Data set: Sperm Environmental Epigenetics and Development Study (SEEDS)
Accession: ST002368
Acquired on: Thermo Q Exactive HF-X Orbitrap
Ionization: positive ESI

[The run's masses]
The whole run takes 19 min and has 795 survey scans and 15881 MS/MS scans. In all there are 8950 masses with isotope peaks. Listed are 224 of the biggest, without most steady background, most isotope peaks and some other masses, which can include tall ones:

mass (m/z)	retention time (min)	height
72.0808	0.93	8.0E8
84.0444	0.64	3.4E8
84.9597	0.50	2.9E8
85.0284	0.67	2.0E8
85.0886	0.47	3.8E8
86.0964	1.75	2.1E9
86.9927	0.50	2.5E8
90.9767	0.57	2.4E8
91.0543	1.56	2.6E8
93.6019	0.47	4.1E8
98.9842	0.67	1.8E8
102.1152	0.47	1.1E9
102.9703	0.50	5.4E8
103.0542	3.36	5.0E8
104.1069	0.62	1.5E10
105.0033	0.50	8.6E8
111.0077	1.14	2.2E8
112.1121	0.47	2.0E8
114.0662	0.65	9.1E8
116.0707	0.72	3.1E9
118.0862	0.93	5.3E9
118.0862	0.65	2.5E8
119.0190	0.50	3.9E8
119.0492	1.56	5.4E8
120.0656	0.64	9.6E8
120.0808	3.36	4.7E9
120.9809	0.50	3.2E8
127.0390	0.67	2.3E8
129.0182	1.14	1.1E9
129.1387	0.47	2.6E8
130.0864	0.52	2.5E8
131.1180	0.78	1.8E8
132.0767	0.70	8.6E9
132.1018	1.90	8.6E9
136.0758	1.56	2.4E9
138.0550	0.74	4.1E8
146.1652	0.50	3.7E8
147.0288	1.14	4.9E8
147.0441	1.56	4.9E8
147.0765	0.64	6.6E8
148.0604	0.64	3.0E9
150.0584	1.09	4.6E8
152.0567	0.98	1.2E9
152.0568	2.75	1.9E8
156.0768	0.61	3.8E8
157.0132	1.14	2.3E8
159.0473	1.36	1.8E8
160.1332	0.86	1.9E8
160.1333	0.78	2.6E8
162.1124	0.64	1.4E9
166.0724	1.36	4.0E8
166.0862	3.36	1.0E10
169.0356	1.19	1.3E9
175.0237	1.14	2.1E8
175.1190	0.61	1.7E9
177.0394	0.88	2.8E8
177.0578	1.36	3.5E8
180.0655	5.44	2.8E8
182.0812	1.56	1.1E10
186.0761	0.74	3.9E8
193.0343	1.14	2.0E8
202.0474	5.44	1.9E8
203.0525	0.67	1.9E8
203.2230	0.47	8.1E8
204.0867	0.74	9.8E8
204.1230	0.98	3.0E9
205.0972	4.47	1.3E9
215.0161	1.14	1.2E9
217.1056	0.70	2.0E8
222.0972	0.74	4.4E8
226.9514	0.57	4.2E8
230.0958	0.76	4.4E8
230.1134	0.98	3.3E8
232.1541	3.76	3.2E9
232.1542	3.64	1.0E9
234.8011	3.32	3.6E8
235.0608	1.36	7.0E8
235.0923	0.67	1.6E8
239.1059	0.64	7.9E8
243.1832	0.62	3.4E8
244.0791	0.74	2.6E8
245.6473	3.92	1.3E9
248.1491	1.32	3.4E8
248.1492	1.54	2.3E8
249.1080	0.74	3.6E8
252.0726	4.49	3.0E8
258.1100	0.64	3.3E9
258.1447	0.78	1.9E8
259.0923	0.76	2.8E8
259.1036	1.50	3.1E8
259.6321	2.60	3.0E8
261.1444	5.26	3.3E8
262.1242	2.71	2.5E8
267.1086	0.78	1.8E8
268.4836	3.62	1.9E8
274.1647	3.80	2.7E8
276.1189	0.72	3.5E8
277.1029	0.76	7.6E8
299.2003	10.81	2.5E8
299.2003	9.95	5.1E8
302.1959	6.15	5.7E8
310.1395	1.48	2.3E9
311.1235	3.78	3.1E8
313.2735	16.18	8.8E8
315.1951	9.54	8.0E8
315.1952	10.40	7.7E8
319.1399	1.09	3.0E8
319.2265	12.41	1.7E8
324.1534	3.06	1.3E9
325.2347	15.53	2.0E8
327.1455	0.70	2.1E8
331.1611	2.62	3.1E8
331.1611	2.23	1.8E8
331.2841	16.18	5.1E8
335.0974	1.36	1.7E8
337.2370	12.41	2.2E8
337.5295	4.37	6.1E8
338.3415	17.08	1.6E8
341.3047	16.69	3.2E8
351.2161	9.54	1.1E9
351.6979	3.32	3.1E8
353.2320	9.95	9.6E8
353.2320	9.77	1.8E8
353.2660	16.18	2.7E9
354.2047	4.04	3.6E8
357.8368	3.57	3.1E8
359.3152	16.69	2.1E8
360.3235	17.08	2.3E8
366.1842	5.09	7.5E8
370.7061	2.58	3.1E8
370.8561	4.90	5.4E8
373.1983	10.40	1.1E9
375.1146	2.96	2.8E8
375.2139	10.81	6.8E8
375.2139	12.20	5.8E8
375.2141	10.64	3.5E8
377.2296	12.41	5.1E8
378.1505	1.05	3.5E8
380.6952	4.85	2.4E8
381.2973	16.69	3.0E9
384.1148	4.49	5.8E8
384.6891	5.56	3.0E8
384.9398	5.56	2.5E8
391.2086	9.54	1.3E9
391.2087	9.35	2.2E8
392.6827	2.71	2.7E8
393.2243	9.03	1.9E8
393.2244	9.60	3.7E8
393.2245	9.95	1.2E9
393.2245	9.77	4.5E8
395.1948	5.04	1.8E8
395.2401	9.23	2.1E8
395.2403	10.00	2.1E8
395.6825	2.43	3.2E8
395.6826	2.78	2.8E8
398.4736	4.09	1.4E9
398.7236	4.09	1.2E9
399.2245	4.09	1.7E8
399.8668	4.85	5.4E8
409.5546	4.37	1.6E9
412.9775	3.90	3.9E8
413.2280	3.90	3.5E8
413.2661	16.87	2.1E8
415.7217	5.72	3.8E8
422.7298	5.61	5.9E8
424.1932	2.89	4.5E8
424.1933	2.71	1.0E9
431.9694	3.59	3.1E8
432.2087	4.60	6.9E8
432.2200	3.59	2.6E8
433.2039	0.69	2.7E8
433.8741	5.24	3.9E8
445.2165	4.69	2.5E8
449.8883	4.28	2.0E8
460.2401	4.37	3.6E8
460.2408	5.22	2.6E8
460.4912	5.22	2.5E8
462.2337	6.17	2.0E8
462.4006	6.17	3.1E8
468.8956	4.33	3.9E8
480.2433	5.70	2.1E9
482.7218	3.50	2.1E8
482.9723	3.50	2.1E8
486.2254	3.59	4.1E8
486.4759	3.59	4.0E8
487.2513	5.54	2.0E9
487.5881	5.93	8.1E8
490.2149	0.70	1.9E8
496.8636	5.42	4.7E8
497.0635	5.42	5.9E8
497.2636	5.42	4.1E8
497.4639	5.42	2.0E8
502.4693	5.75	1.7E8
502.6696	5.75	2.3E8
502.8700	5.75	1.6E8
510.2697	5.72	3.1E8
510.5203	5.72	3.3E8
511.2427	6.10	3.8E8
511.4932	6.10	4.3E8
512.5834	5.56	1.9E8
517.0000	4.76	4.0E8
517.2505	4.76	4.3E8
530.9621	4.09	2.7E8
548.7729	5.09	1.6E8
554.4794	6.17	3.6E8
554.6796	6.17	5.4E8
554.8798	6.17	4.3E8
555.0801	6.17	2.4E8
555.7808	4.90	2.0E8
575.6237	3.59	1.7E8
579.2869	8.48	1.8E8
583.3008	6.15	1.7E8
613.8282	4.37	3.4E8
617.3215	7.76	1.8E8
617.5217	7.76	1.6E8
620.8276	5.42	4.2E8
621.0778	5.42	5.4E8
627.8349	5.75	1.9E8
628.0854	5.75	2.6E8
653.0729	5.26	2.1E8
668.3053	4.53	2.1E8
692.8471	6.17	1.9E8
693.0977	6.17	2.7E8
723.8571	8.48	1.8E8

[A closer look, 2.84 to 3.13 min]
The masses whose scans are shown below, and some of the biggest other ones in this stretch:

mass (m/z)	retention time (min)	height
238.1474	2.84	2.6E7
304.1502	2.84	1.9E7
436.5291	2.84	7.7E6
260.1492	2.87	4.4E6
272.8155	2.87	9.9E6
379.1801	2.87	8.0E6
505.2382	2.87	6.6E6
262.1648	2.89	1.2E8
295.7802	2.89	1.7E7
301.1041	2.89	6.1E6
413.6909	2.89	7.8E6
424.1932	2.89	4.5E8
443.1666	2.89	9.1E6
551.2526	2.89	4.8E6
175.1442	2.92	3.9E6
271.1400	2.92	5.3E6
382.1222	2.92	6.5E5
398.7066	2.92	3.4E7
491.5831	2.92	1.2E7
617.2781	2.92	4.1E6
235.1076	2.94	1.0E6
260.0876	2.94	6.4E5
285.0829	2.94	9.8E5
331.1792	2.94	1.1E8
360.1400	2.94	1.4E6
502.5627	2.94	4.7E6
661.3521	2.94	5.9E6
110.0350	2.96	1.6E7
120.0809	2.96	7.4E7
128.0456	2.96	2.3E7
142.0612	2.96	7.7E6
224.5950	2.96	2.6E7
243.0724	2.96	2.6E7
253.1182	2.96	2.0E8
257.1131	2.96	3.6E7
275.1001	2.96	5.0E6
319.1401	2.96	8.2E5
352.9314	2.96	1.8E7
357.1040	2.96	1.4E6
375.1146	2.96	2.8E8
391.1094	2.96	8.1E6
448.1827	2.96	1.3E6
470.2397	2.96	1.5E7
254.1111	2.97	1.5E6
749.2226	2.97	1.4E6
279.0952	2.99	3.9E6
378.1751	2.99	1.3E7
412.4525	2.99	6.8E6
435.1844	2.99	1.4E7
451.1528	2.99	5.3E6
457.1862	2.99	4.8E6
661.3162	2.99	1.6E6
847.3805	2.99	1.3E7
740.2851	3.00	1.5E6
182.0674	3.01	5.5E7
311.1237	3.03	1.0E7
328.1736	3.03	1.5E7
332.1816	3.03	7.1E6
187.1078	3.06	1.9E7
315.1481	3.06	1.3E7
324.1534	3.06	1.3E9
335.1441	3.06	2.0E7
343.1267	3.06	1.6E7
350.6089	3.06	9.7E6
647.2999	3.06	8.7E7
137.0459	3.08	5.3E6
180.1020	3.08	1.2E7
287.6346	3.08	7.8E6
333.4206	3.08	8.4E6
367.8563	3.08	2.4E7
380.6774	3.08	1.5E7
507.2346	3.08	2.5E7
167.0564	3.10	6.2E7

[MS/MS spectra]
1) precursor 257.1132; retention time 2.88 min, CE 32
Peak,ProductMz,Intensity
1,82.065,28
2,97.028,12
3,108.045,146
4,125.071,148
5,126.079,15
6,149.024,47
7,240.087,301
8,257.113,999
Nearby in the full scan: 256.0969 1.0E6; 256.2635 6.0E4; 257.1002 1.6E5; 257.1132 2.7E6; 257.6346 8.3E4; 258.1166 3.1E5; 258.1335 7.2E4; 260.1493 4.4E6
The ion is C11H17N2O5+. Estimated probability 1.00.
Fragment ions: 82.065 C5H8N+; 97.028 C5H5O2+; 108.045 C6H6NO+; 125.071 C6H9N2O+; 149.024 C8H5O3+; 240.087 C11H14NO5+; 257.113 C11H17N2O5+ precursor

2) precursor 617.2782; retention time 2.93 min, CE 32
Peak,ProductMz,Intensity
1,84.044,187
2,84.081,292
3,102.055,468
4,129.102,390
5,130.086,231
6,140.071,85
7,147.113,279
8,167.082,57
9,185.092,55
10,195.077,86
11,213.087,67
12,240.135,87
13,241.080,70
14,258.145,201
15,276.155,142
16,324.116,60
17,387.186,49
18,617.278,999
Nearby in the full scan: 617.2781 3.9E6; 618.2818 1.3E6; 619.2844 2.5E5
Likely formula C25H40N6O12 ([M+H]+, ion C25H41N6O12+). Estimated probability 0.92.
Ranked candidates for C25H40N6O12 [M+H]+: CC(O)C(NC(=O)C1CCC(=O)N1)C(=O)NC(CCC(=O)O)C(=O)NC(CCC(=O)O)C(=O)NC(CCCCN)C(=O)O (in silico): 0.21; other: 0.79
Fragment ions: 84.044 C4H6NO+; 84.081 C5H10N+; 102.055 C4H8NO2+; 129.102 C6H13N2O+; 130.086 C6H12NO2+; 140.071 C7H10NO2+; 147.113 C6H15N2O2+; 167.082 C8H11N2O2+; 185.092 C8H13N2O3+; 195.077 C9H11N2O3+; 213.087 C9H13N2O4+; 240.135 C11H18N3O3+; 258.145 C11H20N3O4+; 276.155 C11H22N3O5+; 324.116 C9H18N5O8+; 617.278 C25H41N6O12+ precursor

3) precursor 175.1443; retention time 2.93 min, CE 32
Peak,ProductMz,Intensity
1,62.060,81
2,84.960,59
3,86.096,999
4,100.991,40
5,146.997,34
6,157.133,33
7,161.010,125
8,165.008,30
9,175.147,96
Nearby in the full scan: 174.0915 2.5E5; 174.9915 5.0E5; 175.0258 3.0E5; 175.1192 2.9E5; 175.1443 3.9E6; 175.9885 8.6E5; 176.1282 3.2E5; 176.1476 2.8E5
Ranked ion formulas (unconfirmed): C8H19N2O2+ 0.72. If right, neutral C8H18N2O2, [M+H]+. If C8H19N2O2+: fragments: 86.096 C5H12N+, 62.060 C2H8NO+. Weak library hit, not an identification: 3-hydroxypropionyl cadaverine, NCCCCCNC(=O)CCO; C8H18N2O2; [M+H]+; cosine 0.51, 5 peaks.

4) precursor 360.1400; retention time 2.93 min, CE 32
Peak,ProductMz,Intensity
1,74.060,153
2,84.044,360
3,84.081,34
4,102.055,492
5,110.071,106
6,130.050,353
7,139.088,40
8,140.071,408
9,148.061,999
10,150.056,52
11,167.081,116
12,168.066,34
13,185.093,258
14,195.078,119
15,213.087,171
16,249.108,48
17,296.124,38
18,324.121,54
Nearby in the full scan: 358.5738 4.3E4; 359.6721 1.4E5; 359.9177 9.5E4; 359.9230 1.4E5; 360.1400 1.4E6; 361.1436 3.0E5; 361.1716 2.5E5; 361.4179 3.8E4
Likely formula C14H21N3O8 ([M+H]+, ion C14H22N3O8+). Estimated probability 0.97.
Ranked candidates: CC(O)C(NC(=O)C1CCC(=O)N1)C(=O)NC(CCC(=O)O)C(=O)O as [M+H]+ (in silico): 0.16; Glu-Thr-Glu, CC(O)C(NC(=O)C(N)CCC(=O)O)C(=O)NC(CCC(=O)O)C(=O)O as [M+H-H2O]+: 0.06; other: 0.78
Fragment ions: 74.060 C3H8NO+; 84.044 C4H6NO+; 102.055 C4H8NO2+; 110.071 C5H8N3+; 130.050 C5H8NO3+; 140.071 C7H10NO2+; 148.061 C5H10NO4+; 150.056 C8H8NO2+; 167.081 C8H11N2O2+; 185.093 C8H13N2O3+; 213.087 C9H13N2O4+; 249.108 C9H17N2O6+

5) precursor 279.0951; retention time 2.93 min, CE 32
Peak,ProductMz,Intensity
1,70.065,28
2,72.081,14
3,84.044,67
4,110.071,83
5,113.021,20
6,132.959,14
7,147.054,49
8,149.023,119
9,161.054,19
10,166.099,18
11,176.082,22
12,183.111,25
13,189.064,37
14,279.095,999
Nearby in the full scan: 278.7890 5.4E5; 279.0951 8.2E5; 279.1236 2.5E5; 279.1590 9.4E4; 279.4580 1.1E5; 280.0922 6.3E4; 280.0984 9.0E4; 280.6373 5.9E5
Likely formula C11H16N2O5 ([M+Na]+, ion C11H16N2NaO5+). Estimated probability 0.90.
Ranked candidates for C11H16N2O5 [M+Na]+: 1-(beta-Ribofuranosyl)-1,4-dihydronicotinamide, NC(=O)C1=CN(C2OC(CO)C(O)C2O)C=CC1: 0.34; O=C(NC1OC(CO)C(O)C1O)C1C=NC=CC1: 0.16; NC(=O)C1(C2OC(CO)C(O)C2O)C=CC=CN1: 0.12; other: 0.38
Fragment ions: 70.065 C4H8N+; 72.081 C4H10N+; 84.044 C4H6NO+; 113.021 C3H6NaO3+; 147.054 C6H8N2NaO+; 149.023 C8H5O3+; 161.054 C3H10N2NaO4+; 166.099 C10H14O2+•; 189.064 C8H10N2NaO2+; 279.095 C11H16N2NaO5+ precursor

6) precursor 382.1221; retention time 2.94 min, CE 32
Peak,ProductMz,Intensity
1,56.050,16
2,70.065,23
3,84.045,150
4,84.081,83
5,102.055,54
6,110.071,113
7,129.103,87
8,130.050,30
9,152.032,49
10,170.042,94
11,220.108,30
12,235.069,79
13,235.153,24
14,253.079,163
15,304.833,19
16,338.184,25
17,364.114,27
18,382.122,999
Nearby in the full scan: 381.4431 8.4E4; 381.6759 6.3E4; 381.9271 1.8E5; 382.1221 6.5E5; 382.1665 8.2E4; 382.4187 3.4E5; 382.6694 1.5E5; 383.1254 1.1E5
Comes out with scan 4, and together they fit one molecule, C14H21N3O8, as [M+H]+ there and [M+Na]+ here. So this ion is probably C14H21N3NaO8+.
Ranked candidates for C14H21N3O8 [M+Na]+: CC(O)C(NC(=O)C1CCC(=O)N1)C(=O)NC(CCC(=O)O)C(=O)O (in silico): 0.15; CC=C(NC(=O)C(NC=O)C(C)O)C(=O)NC(CCC(=O)O)C(=O)O (in silico): 0.03; other: 0.82
Fragment ions: 56.050 C3H6N+; 70.065 C4H8N+; 84.045 C4H6NO+; 84.081 C5H10N+; 102.055 C4H8NO2+; 110.071 C5H8N3+; 129.103 C6H13N2O+; 130.050 C5H8NO3+; 152.032 C5H7NNaO3+; 170.042 C5H9NNaO4+; 220.108 C11H14N3O2+; 235.069 C9H12N2NaO4+; 253.079 C9H14N2NaO5+; 382.122 C14H21N3NaO8+ precursor

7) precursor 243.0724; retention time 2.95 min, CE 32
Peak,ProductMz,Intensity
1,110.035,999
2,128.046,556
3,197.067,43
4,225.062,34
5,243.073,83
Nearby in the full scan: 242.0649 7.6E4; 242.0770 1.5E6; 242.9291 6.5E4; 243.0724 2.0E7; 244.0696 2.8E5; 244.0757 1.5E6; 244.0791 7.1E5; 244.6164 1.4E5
The ion is C8H11N4O5+. Estimated probability 1.00. Likely class: Carboxylic acids and derivatives.
Fragment ions: 110.035 C4H4N3O+; 128.046 C4H6N3O2+; 197.067 C7H9N4O3+; 243.073 C8H11N4O5+ precursor

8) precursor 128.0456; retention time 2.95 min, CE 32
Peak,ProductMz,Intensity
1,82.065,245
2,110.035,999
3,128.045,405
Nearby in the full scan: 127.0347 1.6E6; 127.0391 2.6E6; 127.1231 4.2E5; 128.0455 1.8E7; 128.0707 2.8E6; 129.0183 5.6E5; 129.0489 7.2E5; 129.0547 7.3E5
Appears at about the same time as scan 7, whose fragments include this mass, so it may be a piece broken off in the ion source. From this scan alone: Likely formula C4H5N3O2 ([M+H]+, ion C4H6N3O2+). Estimated probability 0.99.
Fragment ions: 110.035 C4H4N3O+; 128.045 C4H6N3O2+ precursor

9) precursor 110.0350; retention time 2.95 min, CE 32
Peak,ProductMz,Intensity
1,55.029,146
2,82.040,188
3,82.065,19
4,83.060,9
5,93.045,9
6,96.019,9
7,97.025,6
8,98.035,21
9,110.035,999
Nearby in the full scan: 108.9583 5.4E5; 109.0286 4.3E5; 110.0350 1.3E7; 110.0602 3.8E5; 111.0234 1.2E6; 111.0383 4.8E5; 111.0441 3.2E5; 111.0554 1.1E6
Appears at about the same time as scan 8, which has this ion among its fragments, so it may be a piece broken off in the ion source. Without that clue: The ion is C4H4N3O+. Estimated probability 0.92.
Fragment ions: 55.029 C2H3N2+; 82.040 C3H4N3+; 96.019 C3H2N3O+; 110.035 C4H4N3O+ precursor

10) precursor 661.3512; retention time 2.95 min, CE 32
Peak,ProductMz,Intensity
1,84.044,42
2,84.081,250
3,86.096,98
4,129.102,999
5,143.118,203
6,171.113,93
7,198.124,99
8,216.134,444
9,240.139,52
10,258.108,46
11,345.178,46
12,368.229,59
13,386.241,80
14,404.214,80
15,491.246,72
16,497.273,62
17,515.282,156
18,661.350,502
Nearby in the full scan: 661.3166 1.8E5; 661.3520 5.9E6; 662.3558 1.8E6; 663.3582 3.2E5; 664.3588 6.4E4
Likely formula C27H48N8O11 ([M+H]+, ion C27H49N8O11+). Estimated probability 0.99. Likely class: Carboxylic acids and derivatives.
Fragment ions: 84.044 C4H6NO+; 84.081 C5H10N+; 86.096 C5H12N+; 129.102 C6H13N2O+; 143.118 C7H15N2O+; 171.113 C8H15N2O2+; 198.124 C9H16N3O2+; 216.134 C9H18N3O3+; 240.139 C16H18NO+; 258.108 C10H16N3O5+; 345.178 C15H21N8O2+; 386.241 C17H32N5O5+; 491.246 C19H35N6O9+; 497.273 C22H37N6O7+; 515.282 C22H39N6O8+; 661.350 C27H49N8O11+ precursor

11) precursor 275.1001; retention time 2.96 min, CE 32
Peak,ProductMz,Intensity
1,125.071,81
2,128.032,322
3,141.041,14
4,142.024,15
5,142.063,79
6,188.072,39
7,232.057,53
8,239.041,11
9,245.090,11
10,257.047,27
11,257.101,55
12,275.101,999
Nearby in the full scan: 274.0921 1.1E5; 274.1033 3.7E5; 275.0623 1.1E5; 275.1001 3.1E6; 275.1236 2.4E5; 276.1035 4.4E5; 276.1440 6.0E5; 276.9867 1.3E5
Likely formula C12H16N2O4 ([M+Na]+, ion C12H16N2NaO4+). Estimated probability 0.95. Likely class: Carboxylic acids and derivatives.
Fragment ions: 125.071 C6H9N2O+; 128.032 C3H7NNaO3+; 142.063 C8H9NNa+; 275.101 C12H16N2NaO4+ precursor

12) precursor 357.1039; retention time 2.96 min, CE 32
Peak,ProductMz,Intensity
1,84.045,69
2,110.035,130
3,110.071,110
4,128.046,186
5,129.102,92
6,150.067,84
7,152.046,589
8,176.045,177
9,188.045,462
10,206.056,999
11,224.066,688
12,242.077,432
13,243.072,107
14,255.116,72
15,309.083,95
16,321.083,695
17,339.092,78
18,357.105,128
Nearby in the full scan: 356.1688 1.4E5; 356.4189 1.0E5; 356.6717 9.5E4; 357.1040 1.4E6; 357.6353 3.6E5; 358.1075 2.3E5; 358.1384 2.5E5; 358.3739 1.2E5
Ion formula probably C13H17N4O8+. Estimated probability 0.83.
Ranked candidates for C13H18N4O9 [M+H-H2O]+: Nc1c(C(=O)NC(CC(=O)O)C(=O)O)ncn1C1OC(CO)C(O)C1O: 0.38; other: 0.62
Fragment ions: 84.045 C4H6NO+; 110.035 C4H4N3O+; 110.071 C5H8N3+; 128.046 C4H6N3O2+; 129.102 C6H13N2O+; 150.067 C7H8N3O+; 152.046 C6H6N3O2+; 176.045 C8H6N3O2+; 188.045 C9H6N3O2+; 206.056 C9H8N3O3+; 224.066 C9H10N3O4+; 242.077 C9H12N3O5+; 243.072 C8H11N4O5+; 309.083 C12H13N4O6+; 321.083 C13H13N4O6+; 357.105 C13H17N4O8+ precursor

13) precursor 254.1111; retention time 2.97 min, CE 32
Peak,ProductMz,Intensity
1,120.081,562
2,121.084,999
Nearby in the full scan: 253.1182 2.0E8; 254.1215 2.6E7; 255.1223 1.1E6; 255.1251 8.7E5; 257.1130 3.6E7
Ranked ion formulas (unconfirmed): C9H17N3NaO4+ 0.32. The spectrum may be mixed.

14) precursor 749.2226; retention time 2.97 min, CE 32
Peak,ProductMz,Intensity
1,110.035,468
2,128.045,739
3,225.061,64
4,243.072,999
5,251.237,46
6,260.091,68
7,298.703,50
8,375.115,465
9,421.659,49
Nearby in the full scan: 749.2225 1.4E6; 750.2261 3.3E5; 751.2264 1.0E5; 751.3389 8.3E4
Tentatively Nc1c(C(=O)NC(CC(=O)O)C(=O)O)ncn1C1OC(CO)C(O)C1O (C13H18N4O9, [2M+H]+). Estimated probability 0.64. Likely class: Purine nucleosides. This ion alone may not settle the call.
Fragment ions: 110.035 C4H4N3O+; 128.045 C4H6N3O2+; 225.061 C7H13O8+; 243.072 C8H11N4O5+; 251.237 C17H31O+

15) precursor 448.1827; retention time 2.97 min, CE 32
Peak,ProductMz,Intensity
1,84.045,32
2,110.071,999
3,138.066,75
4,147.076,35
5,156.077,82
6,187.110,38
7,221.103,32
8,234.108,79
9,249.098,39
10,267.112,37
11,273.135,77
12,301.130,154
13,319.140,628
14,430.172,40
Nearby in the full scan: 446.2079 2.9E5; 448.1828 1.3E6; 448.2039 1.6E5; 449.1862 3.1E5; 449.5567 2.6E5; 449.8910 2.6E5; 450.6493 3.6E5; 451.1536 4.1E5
Likely formula C20H25N5O7 ([M+H]+, ion C20H26N5O7+). Estimated probability 0.98.
Ranked candidates for C20H25N5O7 [M+H]+: NC(CCC(=O)NC(Cc1cnc[nH]1)C(=O)NC(Cc1ccc(O)cc1)C(=O)O)C(=O)O (in silico): 0.11; NC(CCC(=O)O)C(=O)NC(Cc1cnc[nH]1)C(=O)NC(Cc1ccc(O)cc1)C(=O)O: 0.05; NC(Cc1cnc[nH]1)C(=O)NC(CCC(=O)O)C(=O)NC(Cc1ccc(O)cc1)C(=O)O: 0.05; NC(CCC(=O)O)C(=O)NC(Cc1ccc(O)cc1)C(=O)NC(Cc1cnc[nH]1)C(=O)O: 0.04; other: 0.75
Fragment ions: 110.071 C5H8N3+; 138.066 C6H8N3O+; 156.077 C6H10N3O2+; 234.108 C8H16N3O5+; 273.135 C14H17N4O2+; 301.130 C15H17N4O3+; 319.140 C15H19N4O4+

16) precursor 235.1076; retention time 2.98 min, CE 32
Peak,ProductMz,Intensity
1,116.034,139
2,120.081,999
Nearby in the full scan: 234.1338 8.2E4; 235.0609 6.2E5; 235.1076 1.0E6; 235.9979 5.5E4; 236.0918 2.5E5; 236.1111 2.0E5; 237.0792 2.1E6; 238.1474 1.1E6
The ion is C12H15N2O3+. Estimated probability 0.99.
Fragment ions: 116.034 C4H6NO3+; 120.081 C8H10N+

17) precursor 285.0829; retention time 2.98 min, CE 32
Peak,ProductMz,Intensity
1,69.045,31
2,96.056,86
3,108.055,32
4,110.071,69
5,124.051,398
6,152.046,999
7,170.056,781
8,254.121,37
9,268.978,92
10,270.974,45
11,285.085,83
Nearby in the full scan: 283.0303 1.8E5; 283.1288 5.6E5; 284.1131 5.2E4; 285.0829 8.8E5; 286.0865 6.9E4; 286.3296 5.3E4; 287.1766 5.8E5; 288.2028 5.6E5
Ion formula probably C10H13N4O6+. Estimated probability 0.83.
Fragment ions: 96.056 C4H6N3+; 110.071 C5H8N3+; 124.051 C5H6N3O+; 152.046 C6H6N3O2+; 170.056 C6H8N3O3+; 285.085 C10H13N4O6+ precursor

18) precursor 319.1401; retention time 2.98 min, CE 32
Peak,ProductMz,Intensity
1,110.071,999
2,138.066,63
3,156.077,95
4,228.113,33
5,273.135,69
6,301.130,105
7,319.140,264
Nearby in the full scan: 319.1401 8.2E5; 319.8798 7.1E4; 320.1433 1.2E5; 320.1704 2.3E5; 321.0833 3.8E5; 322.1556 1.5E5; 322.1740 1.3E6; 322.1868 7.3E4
Comes out with scan 15, which has this ion among its fragments, so it may be a piece formed before the scan. Without that clue: The ion is C15H19N4O4+. Estimated probability 1.00. Likely class: Carboxylic acids and derivatives.
Fragment ions: 110.071 C5H8N3+; 138.066 C6H8N3O+; 156.077 C6H10N3O2+; 273.135 C14H17N4O2+; 301.130 C15H17N4O3+; 319.140 C15H19N4O4+ precursor

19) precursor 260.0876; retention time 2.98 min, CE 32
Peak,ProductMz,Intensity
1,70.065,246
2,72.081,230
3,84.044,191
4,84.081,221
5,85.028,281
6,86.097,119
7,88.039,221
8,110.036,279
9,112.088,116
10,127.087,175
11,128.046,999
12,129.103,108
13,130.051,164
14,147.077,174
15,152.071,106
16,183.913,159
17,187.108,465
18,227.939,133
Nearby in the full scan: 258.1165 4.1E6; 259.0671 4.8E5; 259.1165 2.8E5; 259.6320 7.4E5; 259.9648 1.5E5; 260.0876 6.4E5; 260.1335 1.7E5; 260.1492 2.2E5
Ion formula probably C9H14N3O6+. Estimated probability 0.68. The spectrum may be mixed.
Ranked candidates for C9H13N3O6 [M+H]+: Mizoribine, NC(=O)c1ncn(C2OC(CO)C(O)C2O)c1O: 0.33; other: 0.67
Fragment ions: 70.065 C4H8N+; 72.081 C4H10N+; 84.044 C4H6NO+; 84.081 C5H10N+; 85.028 C4H5O2+; 86.097 C5H12N+; 88.039 C3H6NO2+; 110.036 C4H4N3O+; 127.087 C6H11N2O+; 128.046 C4H6N3O2+; 129.103 C6H13N2O+; 147.077 C5H11N2O3+; 152.071 C8H10NO2+

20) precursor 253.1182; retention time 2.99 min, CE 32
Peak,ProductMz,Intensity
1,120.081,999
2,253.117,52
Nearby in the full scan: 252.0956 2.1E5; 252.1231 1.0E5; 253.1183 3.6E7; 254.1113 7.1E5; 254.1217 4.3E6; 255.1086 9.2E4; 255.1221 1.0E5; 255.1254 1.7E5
Appears at about the same time as scan 11, and the two masses fit one molecule, C12H16N2O4, as [M+Na]+ there and [M+H]+ here. So this ion is probably C12H17N2O4+.
Ranked candidates for C12H16N2O4 [M+H]+: H-Phe-Ser-OH, NC(Cc1ccccc1)C(=O)NC(CO)C(=O)O: 0.48; Ser-phe, NC(CO)C(=O)NC(Cc1ccccc1)C(=O)O: 0.03; other: 0.49
Fragment ions: 120.081 C8H10N+; 253.117 C12H17N2O4+ precursor

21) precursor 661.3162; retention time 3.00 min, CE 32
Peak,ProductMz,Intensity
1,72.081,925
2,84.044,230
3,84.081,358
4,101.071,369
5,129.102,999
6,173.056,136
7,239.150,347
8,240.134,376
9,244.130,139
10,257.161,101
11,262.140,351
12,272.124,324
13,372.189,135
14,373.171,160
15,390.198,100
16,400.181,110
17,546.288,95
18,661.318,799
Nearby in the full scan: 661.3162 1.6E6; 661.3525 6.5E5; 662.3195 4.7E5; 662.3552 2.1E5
Likely formula C26H44N8O12 ([M+H]+, ion C26H45N8O12+). Estimated probability 0.98.
Ranked candidates for C26H44N8O12 [M+H]+: CC(C)C(NC(=O)CNC(=O)C(N)CC(=O)O)C(=O)NC(CCC(N)=O)C(=O)NC(CCCCN)C(=O)NC(CC(=O)O)C(=O)O (in silico): 0.11; other: 0.89
Fragment ions: 72.081 C4H10N+; 84.044 C4H6NO+; 84.081 C5H10N+; 101.071 C4H9N2O+; 129.102 C6H13N2O+; 173.056 C6H9N2O4+; 239.150 C11H19N4O2+; 240.134 C11H18N3O3+; 257.161 C11H21N4O3+; 262.140 C10H20N3O5+; 272.124 C11H18N3O5+; 372.189 C15H26N5O6+; 546.288 C22H40N7O9+; 661.318 C26H45N8O12+ precursor

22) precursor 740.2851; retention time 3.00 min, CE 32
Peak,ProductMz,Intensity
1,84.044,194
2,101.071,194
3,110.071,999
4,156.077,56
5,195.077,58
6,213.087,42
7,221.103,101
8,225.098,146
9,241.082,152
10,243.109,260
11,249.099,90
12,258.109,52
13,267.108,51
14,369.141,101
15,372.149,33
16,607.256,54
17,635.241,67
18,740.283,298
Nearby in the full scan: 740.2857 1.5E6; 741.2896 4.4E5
Likely formula C29H41N9O14 ([M+H]+, ion C29H42N9O14+). Estimated probability 0.93. Likely class: Polypeptides.
Ranked candidates for C29H41N9O14 [M+H]+: NC(=O)CCC(NC(=O)C(CCC(=O)O)NC(=O)C1CCC(=O)N1)C(=O)NC(CCC(=O)O)C(=O)NC(Cc1cnc[nH]1)C(=O)NC(CO)C(=O)O (in silico): 0.15; other: 0.85
Fragment ions: 84.044 C4H6NO+; 101.071 C4H9N2O+; 110.071 C5H8N3+; 156.077 C6H10N3O2+; 195.077 C9H11N2O3+; 213.087 C9H13N2O4+; 225.098 C9H13N4O3+; 241.082 C10H13N2O5+; 249.099 C11H13N4O3+; 258.109 C10H16N3O5+; 635.241 C26H35N8O11+; 740.283 C29H42N9O14+ precursor

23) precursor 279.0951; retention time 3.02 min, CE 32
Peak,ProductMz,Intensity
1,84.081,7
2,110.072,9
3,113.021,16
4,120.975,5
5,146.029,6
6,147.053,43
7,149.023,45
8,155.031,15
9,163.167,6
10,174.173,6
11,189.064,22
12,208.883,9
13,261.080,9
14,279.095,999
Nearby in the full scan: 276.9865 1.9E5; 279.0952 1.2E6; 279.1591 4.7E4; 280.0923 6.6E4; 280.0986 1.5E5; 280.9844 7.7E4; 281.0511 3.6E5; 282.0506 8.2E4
Likely formula C11H16N2O5 ([M+Na]+, ion C11H16N2NaO5+). Estimated probability 0.96.
Ranked candidates for C11H16N2O5 [M+Na]+: 1-(beta-Ribofuranosyl)-1,4-dihydronicotinamide, NC(=O)C1=CN(C2OC(CO)C(O)C2O)C=CC1: 0.34; O=C(NC1OC(CO)C(O)C1O)C1C=NC=CC1: 0.16; NC(=O)C1(C2OC(CO)C(O)C2O)C=CC=CN1: 0.12; other: 0.38
Fragment ions: 84.081 C5H10N+; 113.021 C3H6NaO3+; 147.053 C6H8N2NaO+; 149.023 C8H5O3+; 155.031 C5H8NaO4+; 189.064 C8H10N2NaO2+; 279.095 C11H16N2NaO5+ precursor

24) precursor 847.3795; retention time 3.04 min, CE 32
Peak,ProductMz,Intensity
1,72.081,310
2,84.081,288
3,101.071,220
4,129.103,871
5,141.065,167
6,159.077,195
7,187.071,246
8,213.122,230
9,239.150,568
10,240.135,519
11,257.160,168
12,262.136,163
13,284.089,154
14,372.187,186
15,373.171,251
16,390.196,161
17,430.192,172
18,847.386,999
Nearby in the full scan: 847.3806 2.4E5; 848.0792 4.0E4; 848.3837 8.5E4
Low-mass fragments fit 159.077 C6H11N2O3+, 129.103 C6H13N2O+, 101.071 C4H9N2O+, 84.081 C5H10N+, 72.081 C4H10N+.

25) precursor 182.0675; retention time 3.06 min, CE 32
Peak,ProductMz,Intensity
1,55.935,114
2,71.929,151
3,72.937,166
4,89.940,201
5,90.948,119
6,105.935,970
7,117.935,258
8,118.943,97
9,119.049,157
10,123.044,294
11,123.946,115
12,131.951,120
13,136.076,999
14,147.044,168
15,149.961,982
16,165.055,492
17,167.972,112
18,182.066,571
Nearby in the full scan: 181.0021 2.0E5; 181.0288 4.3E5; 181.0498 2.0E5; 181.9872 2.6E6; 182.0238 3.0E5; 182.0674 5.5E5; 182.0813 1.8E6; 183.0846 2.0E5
The ion is C6H8N5O2+. A better scan would help confirm this. Much of the strong signal is not assigned to this ion. The spectrum may be mixed.

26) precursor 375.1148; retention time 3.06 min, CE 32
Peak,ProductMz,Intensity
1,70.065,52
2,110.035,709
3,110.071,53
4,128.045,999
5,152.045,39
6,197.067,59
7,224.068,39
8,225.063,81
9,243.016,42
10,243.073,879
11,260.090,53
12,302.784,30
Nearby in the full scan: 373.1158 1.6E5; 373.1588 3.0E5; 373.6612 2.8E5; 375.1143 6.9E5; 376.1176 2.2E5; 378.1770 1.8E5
[M+H]+ of C13H18N4O9, probably Nc1c(C(=O)NC(CC(=O)O)C(=O)O)ncn1C1OC(CO)C(O)C1O. Estimated probability 0.74.
Ranked candidates for C13H18N4O9 [M+H]+: Nc1c(C(=O)NC(CC(=O)O)C(=O)O)ncn1C1OC(CO)C(O)C1O: 0.74; other: 0.26
Fragment ions: 70.065 C4H8N+; 110.035 C4H4N3O+; 110.071 C5H8N3+; 128.045 C4H6N3O2+; 197.067 C7H9N4O3+; 225.063 C8H9N4O4+; 243.073 C8H11N4O5+ (piece *n1cnc(C(=O)NC(CC(=O)O)C(=O)O)c1N)

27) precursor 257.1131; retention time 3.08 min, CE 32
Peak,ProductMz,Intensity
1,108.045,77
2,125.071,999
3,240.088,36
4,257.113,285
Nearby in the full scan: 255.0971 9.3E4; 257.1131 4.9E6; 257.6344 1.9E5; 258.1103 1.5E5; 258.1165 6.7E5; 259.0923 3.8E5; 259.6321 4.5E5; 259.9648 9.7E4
Elutes with scan 5, and together they fit one molecule, C11H16N2O5, as [M+Na]+ there and [M+H]+ here. That would make the ion C11H17N2O5+.
Fragment ions: 108.045 C6H6NO+; 125.071 C6H9N2O+; 257.113 C11H17N2O5+ precursor

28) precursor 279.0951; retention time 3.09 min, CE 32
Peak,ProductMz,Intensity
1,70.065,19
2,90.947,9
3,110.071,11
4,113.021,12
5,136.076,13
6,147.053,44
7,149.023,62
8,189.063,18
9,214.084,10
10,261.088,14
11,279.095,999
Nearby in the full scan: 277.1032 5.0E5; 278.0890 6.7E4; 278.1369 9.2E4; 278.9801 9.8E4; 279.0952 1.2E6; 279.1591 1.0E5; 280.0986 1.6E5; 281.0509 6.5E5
The ion is C11H16N2NaO5+. Estimated probability 0.93.
Ranked candidates for C11H16N2O5 [M+Na]+: 1-(beta-Ribofuranosyl)-1,4-dihydronicotinamide, NC(=O)C1=CN(C2OC(CO)C(O)C2O)C=CC1: 0.41; O=C(NC1OC(CO)C(O)C1O)C1C=CC=NC1: 0.11; C=C1NC(=O)C(C)=CN1C1OC(CO)C(O)C1O: 0.08; C=C1NC(=O)N(C)C=C1C1OC(CO)C(O)C1O: 0.03; other: 0.37
Fragment ions: 70.065 C4H8N+; 113.021 C3H6NaO3+; 136.076 C8H10NO+; 147.053 C6H8N2NaO+; 149.023 C8H5O3+; 189.063 C8H10N2NaO2+; 279.095 C11H16N2NaO5+ precursor

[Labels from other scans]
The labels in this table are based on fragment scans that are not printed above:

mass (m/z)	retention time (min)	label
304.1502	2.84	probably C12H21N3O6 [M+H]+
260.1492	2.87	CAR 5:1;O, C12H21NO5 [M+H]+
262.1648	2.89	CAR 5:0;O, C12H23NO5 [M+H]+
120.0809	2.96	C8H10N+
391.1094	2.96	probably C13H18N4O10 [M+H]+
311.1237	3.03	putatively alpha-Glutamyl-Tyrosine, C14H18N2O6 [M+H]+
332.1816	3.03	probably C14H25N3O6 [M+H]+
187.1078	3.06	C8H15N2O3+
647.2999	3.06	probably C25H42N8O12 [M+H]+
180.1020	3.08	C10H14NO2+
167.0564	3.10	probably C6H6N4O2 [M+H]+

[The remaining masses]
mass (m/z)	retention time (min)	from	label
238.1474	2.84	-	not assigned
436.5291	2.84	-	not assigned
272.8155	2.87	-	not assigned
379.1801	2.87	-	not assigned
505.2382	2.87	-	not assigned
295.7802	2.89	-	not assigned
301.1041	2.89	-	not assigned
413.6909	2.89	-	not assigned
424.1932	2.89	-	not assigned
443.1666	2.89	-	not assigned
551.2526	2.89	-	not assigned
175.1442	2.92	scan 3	not assigned
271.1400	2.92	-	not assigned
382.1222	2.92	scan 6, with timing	probably [M+Na]+ of the molecule that gives 360.1400 (C14H21N3O8)
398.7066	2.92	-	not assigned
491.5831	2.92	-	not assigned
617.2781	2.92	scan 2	probably C25H40N6O12 [M+H]+
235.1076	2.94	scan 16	C12H15N2O3+
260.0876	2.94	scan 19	tentatively C9H14N3O6+ (the spectrum may be mixed)
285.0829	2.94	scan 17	tentatively C10H13N4O6+
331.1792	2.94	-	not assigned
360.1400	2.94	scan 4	probably C14H21N3O8 [M+H]+
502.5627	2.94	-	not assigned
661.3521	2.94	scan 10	probably C27H48N8O11 [M+H]+
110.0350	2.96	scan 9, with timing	C4H4N3O+, probably an in-source fragment of the molecule that gives 375.1146 (C13H18N4O9)
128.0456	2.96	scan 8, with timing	C4H6N3O2+, probably an in-source fragment of the molecule that gives 375.1146 (C13H18N4O9)
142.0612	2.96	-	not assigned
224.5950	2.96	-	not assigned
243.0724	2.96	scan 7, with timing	C8H11N4O5+, probably an in-source fragment of the molecule that gives 375.1146 (C13H18N4O9)
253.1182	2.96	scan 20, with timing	probably [M+H]+ of the molecule that gives 275.1001 (C12H16N2O4)
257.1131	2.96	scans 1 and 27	probably C11H16N2O5 [M+H]+
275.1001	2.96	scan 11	probably C12H16N2O4 [M+Na]+
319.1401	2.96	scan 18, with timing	C15H19N4O4+, probably an in-source fragment of the molecule that gives 448.1827 (C20H25N5O7)
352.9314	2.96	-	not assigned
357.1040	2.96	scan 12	tentatively C13H17N4O8+
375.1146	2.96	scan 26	likely Nc1c(C(=O)NC(CC(=O)O)C(=O)O)ncn1C1OC(CO)C(O)C1O, C13H18N4O9 [M+H]+
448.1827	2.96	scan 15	probably C20H25N5O7 [M+H]+
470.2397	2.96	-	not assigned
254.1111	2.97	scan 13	not assigned
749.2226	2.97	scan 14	tentatively Nc1c(C(=O)NC(CC(=O)O)C(=O)O)ncn1C1OC(CO)C(O)C1O, C13H18N4O9 [2M+H]+
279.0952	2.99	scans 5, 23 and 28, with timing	probably [M+Na]+ of the molecule that gives 257.1131 (C11H16N2O5)
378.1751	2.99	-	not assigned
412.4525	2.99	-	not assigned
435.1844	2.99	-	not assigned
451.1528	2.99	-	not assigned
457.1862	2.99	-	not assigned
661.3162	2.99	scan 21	probably C26H44N8O12 [M+H]+
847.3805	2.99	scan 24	not assigned
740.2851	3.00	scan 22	probably C29H41N9O14 [M+H]+
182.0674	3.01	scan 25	probably C6H8N5O2+ (the spectrum may be mixed)
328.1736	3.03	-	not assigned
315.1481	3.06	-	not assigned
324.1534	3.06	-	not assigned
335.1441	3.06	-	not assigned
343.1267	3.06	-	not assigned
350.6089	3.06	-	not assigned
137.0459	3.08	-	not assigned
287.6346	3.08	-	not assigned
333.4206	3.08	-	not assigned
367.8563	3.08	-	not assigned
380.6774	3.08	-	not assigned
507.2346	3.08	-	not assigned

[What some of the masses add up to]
- At 2.94 min, 2 masses probably come from one molecule, C14H21N3O8: 360.1400 [M+H]+ and 382.1222 [M+Na]+.
- At 2.96 min, 4 masses probably come from one molecule, likely Nc1c(C(=O)NC(CC(=O)O)C(=O)O)ncn1C1OC(CO)C(O)C1O (C13H18N4O9): 375.1146 [M+H]+, 110.0350 fragment, 128.0456 fragment and 243.0724 fragment.
- At 2.96 min, 2 masses probably come from one molecule, C11H16N2O5: 257.1131 [M+H]+ and 279.0952 [M+Na]+.
- At 2.96 min, 2 masses probably come from one molecule, C12H16N2O4: 275.1001 [M+Na]+ and 253.1182 [M+H]+.
- At 2.96 min, 2 masses probably come from one molecule, C20H25N5O7: 448.1827 [M+H]+ and 319.1401 fragment.